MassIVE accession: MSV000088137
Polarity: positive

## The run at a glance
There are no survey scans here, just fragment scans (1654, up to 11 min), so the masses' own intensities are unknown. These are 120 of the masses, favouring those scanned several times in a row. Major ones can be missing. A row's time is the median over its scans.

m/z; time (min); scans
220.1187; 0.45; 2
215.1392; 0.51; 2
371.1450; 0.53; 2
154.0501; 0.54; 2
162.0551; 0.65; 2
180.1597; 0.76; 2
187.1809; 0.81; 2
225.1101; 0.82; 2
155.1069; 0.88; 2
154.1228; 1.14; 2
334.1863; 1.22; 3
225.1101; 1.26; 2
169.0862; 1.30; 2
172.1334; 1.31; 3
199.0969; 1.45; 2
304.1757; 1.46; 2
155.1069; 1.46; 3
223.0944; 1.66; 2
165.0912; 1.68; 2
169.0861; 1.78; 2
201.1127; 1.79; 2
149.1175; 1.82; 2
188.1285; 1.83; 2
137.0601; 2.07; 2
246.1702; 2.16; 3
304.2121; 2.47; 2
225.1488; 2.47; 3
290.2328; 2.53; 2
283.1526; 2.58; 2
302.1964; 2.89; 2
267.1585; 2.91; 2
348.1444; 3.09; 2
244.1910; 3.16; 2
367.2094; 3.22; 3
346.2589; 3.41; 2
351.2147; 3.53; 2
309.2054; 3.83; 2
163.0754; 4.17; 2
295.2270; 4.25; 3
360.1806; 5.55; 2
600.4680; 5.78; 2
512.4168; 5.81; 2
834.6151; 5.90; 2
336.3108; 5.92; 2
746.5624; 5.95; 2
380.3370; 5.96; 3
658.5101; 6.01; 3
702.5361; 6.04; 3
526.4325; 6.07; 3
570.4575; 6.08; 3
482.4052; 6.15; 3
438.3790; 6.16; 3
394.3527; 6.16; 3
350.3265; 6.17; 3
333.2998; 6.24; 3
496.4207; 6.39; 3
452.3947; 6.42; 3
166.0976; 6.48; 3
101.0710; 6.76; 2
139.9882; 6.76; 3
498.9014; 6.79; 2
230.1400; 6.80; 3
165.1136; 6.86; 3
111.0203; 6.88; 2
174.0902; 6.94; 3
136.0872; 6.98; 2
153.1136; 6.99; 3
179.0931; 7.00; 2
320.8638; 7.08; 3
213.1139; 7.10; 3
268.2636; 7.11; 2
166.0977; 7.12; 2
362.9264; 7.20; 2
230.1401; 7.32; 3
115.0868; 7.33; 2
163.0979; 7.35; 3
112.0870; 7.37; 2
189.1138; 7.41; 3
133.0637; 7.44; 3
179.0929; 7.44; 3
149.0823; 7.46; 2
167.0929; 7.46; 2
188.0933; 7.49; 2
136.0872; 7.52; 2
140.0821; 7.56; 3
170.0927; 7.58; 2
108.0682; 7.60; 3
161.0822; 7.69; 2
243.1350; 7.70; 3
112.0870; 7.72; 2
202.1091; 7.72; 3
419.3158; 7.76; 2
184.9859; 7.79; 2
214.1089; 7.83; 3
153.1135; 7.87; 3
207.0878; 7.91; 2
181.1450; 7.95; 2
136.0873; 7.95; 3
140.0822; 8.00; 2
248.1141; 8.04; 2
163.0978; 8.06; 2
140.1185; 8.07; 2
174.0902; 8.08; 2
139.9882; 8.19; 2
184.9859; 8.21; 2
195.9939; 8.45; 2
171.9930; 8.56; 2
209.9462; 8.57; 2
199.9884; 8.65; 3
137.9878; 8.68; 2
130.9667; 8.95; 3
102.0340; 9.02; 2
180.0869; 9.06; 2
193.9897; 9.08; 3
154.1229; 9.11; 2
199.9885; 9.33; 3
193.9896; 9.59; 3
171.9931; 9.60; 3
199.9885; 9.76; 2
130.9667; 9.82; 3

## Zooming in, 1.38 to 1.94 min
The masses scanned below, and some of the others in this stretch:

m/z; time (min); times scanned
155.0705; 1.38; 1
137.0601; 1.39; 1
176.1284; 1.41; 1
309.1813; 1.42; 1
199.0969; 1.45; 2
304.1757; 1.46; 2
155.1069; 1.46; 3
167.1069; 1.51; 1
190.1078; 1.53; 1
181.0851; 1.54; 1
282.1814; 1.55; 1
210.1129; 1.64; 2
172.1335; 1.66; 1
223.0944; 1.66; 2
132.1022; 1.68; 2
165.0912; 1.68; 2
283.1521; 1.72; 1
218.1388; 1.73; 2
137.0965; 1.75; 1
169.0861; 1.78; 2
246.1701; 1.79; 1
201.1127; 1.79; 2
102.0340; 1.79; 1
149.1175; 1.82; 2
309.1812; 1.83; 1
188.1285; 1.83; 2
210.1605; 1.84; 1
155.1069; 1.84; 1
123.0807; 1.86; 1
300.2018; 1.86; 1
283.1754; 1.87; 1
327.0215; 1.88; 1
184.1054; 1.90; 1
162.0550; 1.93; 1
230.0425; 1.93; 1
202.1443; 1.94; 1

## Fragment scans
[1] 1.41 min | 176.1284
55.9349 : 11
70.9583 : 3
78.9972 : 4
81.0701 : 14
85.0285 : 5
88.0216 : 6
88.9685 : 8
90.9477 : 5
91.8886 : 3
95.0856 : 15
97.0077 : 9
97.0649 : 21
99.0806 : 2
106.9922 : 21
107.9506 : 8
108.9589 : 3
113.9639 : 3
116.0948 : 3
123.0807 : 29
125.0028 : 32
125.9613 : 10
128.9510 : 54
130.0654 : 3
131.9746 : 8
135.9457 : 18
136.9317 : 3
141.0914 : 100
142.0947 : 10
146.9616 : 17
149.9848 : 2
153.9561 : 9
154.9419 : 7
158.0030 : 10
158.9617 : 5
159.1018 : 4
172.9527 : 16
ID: Likely formula C8H14O3 ([M+NH4]+, ion C8H18NO3+).
Ranked candidates for C8H14O3 [M+NH4]+: 5-ethyl-5-[(1R)-1-hydroxyethyl]oxolan-2-one, CCC1(C(C)O)CCC(=O)O1, p=0.05; 4-ethyl-5-oxohexanoic acid, CCC(CCC(=O)O)C(C)=O, p=0.05; 6-(1-hydroxyethyl)-5-methyloxan-2-one, CC(O)C1OC(=O)CCC1C, p=0.04; none of these, p=0.86
Peak formulas, by exact mass: 159.1018: C8H15O3+; 141.0914: C8H13O2+; 123.0807: C8H11O+; 97.0649: C6H9O+; 95.0856: C7H11+; 85.0285: C4H5O2+; 81.0701: C6H9+

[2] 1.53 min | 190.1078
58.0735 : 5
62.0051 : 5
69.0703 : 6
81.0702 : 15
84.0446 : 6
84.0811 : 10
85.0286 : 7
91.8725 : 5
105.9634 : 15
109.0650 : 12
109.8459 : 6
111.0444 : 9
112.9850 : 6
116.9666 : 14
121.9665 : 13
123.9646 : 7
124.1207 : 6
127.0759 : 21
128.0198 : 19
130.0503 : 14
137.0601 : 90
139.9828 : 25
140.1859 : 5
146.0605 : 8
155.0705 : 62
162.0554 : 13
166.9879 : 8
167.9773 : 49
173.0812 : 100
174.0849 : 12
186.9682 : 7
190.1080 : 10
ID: Likely formula C8H12O4 ([M+NH4]+, ion C8H16NO4+).
Peak formulas, by exact mass: 190.1080: C8H16NO4+ (precursor); 173.0812: C8H13O4+; 155.0705: C8H11O3+; 137.0601: C8H9O2+; 127.0759: C7H11O2+; 111.0444: C6H7O2+; 109.0650: C7H9O+; 85.0286: C4H5O2+; 81.0702: C6H9+; 69.0703: C5H9+

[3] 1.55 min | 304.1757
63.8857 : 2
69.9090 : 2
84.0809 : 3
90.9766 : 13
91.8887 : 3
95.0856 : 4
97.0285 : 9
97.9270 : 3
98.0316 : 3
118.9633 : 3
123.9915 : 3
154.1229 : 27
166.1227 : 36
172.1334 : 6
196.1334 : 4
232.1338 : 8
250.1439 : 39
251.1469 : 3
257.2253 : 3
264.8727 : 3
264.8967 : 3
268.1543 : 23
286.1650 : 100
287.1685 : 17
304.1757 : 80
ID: Likely formula C14H25NO6 ([M+H]+, ion C14H26NO6+).
Ranked candidates for C14H25NO6 [M+H]+: O=C(O)CC1(CNCC2(O)OCC(O)C2O)CCCCC1 (in silico), p=0.14; CC(C)CC1CC(=O)N(CC2(O)OCC(O)C(O)C2O)C1, p=0.03; none of these, p=0.83
Peak formulas, by exact mass: 304.1757: C14H26NO6+ (precursor); 286.1650: C14H24NO5+; 268.1543: C14H22NO4+; 250.1439: C14H20NO3+; 232.1338: C14H18NO2+; 196.1334: C11H18NO2+; 172.1334: C9H18NO2+; 166.1227: C10H16NO+; 154.1229: C9H16NO+; 97.0285: C5H5O2+; 95.0856: C7H11+

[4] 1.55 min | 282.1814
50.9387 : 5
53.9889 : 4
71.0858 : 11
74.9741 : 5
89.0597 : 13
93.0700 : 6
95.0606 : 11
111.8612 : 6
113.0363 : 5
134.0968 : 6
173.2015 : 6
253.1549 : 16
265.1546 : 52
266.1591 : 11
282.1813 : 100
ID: Likely formula C14H23N3O3 ([M+H]+, ion C14H24N3O3+).
Ranked candidates for C14H23N3O3 [M+H]+: NC(=O)C(CC1CC1)C(CC1CCCNC1=O)C(N)=O, p=0.11; none of these, p=0.89
Peak formulas, by exact mass: 282.1813: C14H24N3O3+ (precursor); 265.1546: C14H21N2O3+; 253.1549: C13H21N2O3+; 134.0968: C9H12N+; 95.0606: C5H7N2+; 93.0700: C7H9+; 71.0858: C5H11+

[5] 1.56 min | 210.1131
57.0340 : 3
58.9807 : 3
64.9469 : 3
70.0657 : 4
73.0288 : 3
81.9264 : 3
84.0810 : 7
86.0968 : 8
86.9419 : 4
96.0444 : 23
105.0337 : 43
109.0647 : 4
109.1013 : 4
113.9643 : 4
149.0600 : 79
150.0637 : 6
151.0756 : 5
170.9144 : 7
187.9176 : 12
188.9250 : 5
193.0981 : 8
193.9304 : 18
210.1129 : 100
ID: Composition C11H16NO3+; not identified further.
Ranked candidates for C11H15NO3 [M+H]+: N,N-bis(2-hydroxyethyl)benzamide, O=C(c1ccccc1)N(CCO)CCO, p=0.22; none of these, p=0.78
Peak formulas, by exact mass: 210.1129: C11H16NO3+ (precursor); 151.0756: C9H11O2+; 149.0600: C9H9O2+; 109.1013: C8H13+; 109.0647: C7H9O+; 105.0337: C7H5O+; 96.0444: C5H6NO+; 86.0968: C5H12N+; 84.0810: C5H10N+; 73.0288: C3H5O2+; 70.0657: C4H8N+

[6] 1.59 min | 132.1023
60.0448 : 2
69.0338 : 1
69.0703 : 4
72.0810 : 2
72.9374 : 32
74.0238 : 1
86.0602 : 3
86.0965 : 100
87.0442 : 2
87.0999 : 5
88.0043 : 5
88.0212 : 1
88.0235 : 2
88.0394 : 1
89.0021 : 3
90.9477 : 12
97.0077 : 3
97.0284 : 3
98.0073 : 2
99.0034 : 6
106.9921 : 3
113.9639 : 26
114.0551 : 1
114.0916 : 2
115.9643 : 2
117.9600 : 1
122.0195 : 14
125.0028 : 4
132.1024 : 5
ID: Likely formula C6H13NO2 ([M+H]+, ion C6H14NO2+). Class: Carboxylic acids and derivatives.
Ranked candidates for C6H13NO2 [M+H]+: Leucine, CC(C)CC(N)C(=O)O, p=0.23; Isoleucine, CCC(C)C(N)C(=O)O, p=0.12; Norleucine, CCCCC(N)C(=O)O, p=0.05; none of these, p=0.60
Peak formulas, by exact mass: 132.1024: C6H14NO2+ (precursor); 86.0965: C5H12N+; 69.0703: C5H9+

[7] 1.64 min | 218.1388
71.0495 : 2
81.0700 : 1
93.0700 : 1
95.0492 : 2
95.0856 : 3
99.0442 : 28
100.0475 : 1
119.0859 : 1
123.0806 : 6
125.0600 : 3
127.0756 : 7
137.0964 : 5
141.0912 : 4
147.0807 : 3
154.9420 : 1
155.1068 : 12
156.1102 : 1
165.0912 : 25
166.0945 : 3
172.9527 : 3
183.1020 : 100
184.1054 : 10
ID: Likely formula C10H16O4 ([M+NH4]+, ion C10H20NO4+).
Ranked candidates for C10H16O4 [M+NH4]+: 6,9-dioxo-decanoic acid, CC(=O)CCC(=O)CCCCC(=O)O, p=0.18; none of these, p=0.82
Peak formulas, by exact mass: 183.1020: C10H15O3+; 165.0912: C10H13O2+; 155.1068: C9H15O2+; 141.0912: C8H13O2+; 137.0964: C9H13O+; 127.0756: C7H11O2+; 123.0806: C8H11O+; 99.0442: C5H7O2+

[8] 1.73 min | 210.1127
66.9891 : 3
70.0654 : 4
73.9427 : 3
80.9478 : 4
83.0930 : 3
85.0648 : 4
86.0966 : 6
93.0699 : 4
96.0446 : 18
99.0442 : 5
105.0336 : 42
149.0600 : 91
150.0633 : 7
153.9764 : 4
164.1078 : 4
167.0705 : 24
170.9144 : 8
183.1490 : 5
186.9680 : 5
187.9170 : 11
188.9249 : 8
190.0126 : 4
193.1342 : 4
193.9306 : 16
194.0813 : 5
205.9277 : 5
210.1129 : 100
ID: Composition C11H16NO3+; not identified further.
Peak formulas, by exact mass: 210.1129: C11H16NO3+ (precursor); 194.0813: C10H12NO3+; 167.0705: C9H11O3+; 164.1078: C10H14NO+; 149.0600: C9H9O2+; 105.0336: C7H5O+; 99.0442: C5H7O2+; 96.0446: C5H6NO+; 93.0699: C7H9+; 86.0966: C5H12N+; 85.0648: C5H9O+; 70.0654: C4H8N+

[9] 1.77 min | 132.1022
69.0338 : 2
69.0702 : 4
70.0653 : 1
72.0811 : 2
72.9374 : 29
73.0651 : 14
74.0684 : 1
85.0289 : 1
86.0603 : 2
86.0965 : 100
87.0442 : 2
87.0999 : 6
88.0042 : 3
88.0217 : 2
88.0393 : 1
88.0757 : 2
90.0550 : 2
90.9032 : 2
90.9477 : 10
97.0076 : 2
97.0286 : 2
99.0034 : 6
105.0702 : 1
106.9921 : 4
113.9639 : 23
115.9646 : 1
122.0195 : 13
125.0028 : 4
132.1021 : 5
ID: Likely formula C6H13NO2 ([M+H]+, ion C6H14NO2+). Class: Carboxylic acids and derivatives.
Ranked candidates for C6H13NO2 [M+H]+: Leucine, CC(C)CC(N)C(=O)O, p=0.23; Isoleucine, CCC(C)C(N)C(=O)O, p=0.12; Norleucine, CCCCC(N)C(=O)O, p=0.05; none of these, p=0.60
Peak formulas, by exact mass: 132.1021: C6H14NO2+ (precursor); 86.0965: C5H12N+; 73.0651: C4H9O+

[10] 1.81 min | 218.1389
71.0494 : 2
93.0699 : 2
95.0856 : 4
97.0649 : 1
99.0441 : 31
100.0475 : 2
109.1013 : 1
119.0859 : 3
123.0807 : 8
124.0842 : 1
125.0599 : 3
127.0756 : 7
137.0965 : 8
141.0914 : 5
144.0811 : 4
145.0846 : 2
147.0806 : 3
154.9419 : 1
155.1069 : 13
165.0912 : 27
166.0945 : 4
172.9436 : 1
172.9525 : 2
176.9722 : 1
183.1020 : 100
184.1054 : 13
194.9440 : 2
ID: Likely formula C10H16O4 ([M+NH4]+, ion C10H20NO4+).
Ranked candidates for C10H16O4 [M+NH4]+: 6,9-dioxo-decanoic acid, CC(=O)CCC(=O)CCCCC(=O)O, p=0.18; none of these, p=0.82
Peak formulas, by exact mass: 183.1020: C10H15O3+; 165.0912: C10H13O2+; 155.1069: C9H15O2+; 141.0914: C8H13O2+; 137.0965: C9H13O+; 127.0756: C7H11O2+; 123.0807: C8H11O+; 99.0441: C5H7O2+

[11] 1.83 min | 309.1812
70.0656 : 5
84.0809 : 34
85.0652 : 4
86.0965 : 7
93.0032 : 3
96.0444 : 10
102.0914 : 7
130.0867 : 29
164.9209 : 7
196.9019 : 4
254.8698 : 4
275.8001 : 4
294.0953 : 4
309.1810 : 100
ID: Composition C16H25N2O4+; not identified further.
Peak formulas, by exact mass: 309.1810: C16H25N2O4+ (precursor); 130.0867: C6H12NO2+; 102.0914: C5H12NO+; 96.0444: C5H6NO+; 86.0965: C5H12N+; 85.0652: C5H9O+; 84.0809: C5H10N+; 70.0656: C4H8N+

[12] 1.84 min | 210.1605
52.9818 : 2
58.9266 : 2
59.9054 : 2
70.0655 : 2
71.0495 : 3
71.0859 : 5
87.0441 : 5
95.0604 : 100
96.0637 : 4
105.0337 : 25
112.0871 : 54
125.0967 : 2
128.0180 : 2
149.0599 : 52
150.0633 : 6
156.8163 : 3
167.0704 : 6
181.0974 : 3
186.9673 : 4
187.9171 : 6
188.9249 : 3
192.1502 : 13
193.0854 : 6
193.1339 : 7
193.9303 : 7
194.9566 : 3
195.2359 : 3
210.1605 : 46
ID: Likely formula C11H19N3O ([M+H]+, ion C11H20N3O+). Class: Fatty Acyls.
Peak formulas, by exact mass: 210.1605: C11H20N3O+ (precursor); 193.1339: C11H17N2O+; 192.1502: C11H18N3+; 112.0871: C5H10N3+; 105.0337: C7H5O+; 95.0604: C5H7N2+; 71.0859: C5H11+

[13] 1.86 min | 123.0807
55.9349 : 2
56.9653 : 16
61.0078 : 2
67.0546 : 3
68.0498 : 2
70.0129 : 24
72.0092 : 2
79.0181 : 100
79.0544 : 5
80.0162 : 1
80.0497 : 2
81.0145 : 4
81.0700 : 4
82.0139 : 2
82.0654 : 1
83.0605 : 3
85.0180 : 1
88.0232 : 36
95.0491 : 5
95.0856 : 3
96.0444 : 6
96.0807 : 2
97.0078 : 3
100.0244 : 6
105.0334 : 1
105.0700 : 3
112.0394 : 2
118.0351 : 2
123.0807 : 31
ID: Likely formula C8H10O ([M+H]+, ion C8H11O+).
Peak formulas, by exact mass: 123.0807: C8H11O+ (precursor); 95.0491: C6H7O+; 81.0700: C6H9+; 79.0544: C6H7+; 79.0181: C5H3O+

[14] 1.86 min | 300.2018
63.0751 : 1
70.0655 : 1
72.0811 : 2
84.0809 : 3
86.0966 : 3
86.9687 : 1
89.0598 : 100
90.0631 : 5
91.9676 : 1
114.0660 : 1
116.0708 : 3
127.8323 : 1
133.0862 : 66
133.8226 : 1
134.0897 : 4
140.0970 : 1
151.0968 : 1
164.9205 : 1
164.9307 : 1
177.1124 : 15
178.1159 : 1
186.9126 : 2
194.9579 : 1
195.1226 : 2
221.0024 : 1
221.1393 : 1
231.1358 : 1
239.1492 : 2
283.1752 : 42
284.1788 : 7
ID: [M+NH4]+ of C12H26O7: Hexaethylene glycol, OCCOCCOCCOCCOCCOCCO. Class: Organooxygen compounds.
Ranked candidates for C12H26O7 [M+NH4]+: Hexaethylene glycol, OCCOCCOCCOCCOCCOCCO, p=0.93; none of these, p=0.07
Peak formulas, by exact mass: 283.1752: C12H27O7+; 133.0862: C6H13O3+ (piece *CCOCCOCCO); 89.0598: C4H9O2+ (piece *CCOCCO)

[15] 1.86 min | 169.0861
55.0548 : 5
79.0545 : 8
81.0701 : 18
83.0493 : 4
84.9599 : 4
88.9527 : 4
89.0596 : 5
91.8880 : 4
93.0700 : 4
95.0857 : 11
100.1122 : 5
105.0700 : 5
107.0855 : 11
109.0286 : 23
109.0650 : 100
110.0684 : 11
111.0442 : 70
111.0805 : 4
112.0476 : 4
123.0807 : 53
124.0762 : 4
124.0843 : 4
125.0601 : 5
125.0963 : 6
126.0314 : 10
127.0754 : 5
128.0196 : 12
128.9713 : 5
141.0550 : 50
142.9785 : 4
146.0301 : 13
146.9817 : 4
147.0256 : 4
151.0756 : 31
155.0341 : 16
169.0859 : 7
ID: Composition C9H13O3+; not identified further.
Peak formulas, by exact mass: 169.0859: C9H13O3+ (precursor); 151.0756: C9H11O2+; 141.0550: C7H9O3+; 127.0754: C7H11O2+; 125.0963: C8H13O+; 125.0601: C7H9O2+; 123.0807: C8H11O+; 111.0442: C6H7O2+; 109.0650: C7H9O+; 109.0286: C6H5O2+; 107.0855: C8H11+; 105.0700: C8H9+; 95.0857: C7H11+; 93.0700: C7H9+; 89.0596: C4H9O2+; 81.0701: C6H9+; 79.0545: C6H7+; 55.0548: C4H7+

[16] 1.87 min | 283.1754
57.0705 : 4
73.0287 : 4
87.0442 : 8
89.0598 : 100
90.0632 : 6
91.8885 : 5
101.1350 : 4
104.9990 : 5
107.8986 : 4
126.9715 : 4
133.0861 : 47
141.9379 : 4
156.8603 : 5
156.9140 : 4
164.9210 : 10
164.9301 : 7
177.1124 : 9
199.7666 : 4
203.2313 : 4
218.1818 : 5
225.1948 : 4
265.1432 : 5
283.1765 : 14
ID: Appears at about the same time as scan 14, and together they fit one molecule, C12H26O7, as [M+NH4]+ there and [M+H]+ here. [M+H]+ of C12H26O7, probably Hexaethylene glycol, OCCOCCOCCOCCOCCOCCO. Class: Organooxygen compounds. A better scan would help confirm this.
Ranked candidates for C12H26O7 [M+H]+: Hexaethylene glycol, OCCOCCOCCOCCOCCOCCO, p=0.83; none of these, p=0.17
Peak formulas, by exact mass: 283.1765: C12H27O7+ (precursor); 177.1124: C8H17O4+ (piece *CCOCCOCCOCCO); 133.0861: C6H13O3+ (piece *CCOCCOCCO); 89.0598: C4H9O2+ (piece *CCOCCO); 87.0442: C4H7O2+; 73.0287: C3H5O2+; 57.0705: C4H9+

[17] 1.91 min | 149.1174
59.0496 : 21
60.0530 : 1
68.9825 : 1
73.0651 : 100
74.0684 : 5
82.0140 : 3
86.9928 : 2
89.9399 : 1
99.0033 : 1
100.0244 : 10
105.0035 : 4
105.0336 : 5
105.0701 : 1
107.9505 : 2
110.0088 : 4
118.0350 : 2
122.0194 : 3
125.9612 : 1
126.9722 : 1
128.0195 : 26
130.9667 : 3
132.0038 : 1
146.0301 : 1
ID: Likely formula C7H16O3 ([M+H]+, ion C7H17O3+). Class: Organooxygen compounds.
Peak formulas, by exact mass: 73.0651: C4H9O+; 59.0496: C3H7O+

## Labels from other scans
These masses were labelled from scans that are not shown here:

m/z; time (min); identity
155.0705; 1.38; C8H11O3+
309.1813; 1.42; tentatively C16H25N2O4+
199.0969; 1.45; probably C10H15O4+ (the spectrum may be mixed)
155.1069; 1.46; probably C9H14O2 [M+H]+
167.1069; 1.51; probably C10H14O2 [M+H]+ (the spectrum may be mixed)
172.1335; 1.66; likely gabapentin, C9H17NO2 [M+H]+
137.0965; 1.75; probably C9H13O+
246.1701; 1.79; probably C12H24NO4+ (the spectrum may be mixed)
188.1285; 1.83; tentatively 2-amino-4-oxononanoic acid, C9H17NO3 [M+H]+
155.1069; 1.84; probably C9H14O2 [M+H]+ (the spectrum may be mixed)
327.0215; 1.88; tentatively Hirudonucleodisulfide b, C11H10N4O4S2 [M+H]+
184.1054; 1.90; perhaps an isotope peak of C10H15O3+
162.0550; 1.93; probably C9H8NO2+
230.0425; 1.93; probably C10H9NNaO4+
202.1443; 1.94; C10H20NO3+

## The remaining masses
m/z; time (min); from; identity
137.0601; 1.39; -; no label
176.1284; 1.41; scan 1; probably C8H14O3 [M+NH4]+
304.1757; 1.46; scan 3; probably C14H25NO6 [M+H]+
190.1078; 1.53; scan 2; probably C8H12O4 [M+NH4]+
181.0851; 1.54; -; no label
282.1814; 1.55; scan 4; probably C14H23N3O3 [M+H]+
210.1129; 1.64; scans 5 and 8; C11H16NO3+
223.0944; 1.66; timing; probably [M+Na]+ of the molecule that gives 218.1388 (C10H16O4)
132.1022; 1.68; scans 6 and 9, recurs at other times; probably C6H13NO2 [M+H]+ (perhaps background, or a peak's tail)
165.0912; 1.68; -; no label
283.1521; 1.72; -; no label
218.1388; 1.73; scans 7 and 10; probably C10H16O4 [M+NH4]+
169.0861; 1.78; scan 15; C9H13O3+
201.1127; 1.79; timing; probably [M+H]+ of the molecule that gives 218.1388 (C10H16O4)
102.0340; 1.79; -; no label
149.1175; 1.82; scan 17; probably C7H16O3 [M+H]+
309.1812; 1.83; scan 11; C16H25N2O4+
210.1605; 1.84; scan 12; probably C11H19N3O [M+H]+
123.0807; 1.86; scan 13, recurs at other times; probably C8H10O [M+H]+ (perhaps background, or a peak's tail)
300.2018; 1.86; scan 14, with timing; probably [M+NH4]+ of the molecule that gives 283.1754 (likely Hexaethylene glycol), usually a lab contaminant
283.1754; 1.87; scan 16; likely Hexaethylene glycol, C12H26O7 [M+H]+, usually a lab contaminant

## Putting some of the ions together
- At 1.73 min, 3 masses probably come from one molecule, C10H16O4: 218.1388 [M+NH4]+, 201.1127 [M+H]+ and 223.0944 [M+Na]+.
- At 1.87 min, 2 masses probably come from one molecule, likely Hexaethylene glycol (C12H26O7), usually a lab contaminant: 283.1754 [M+H]+ and 300.2018 [M+NH4]+.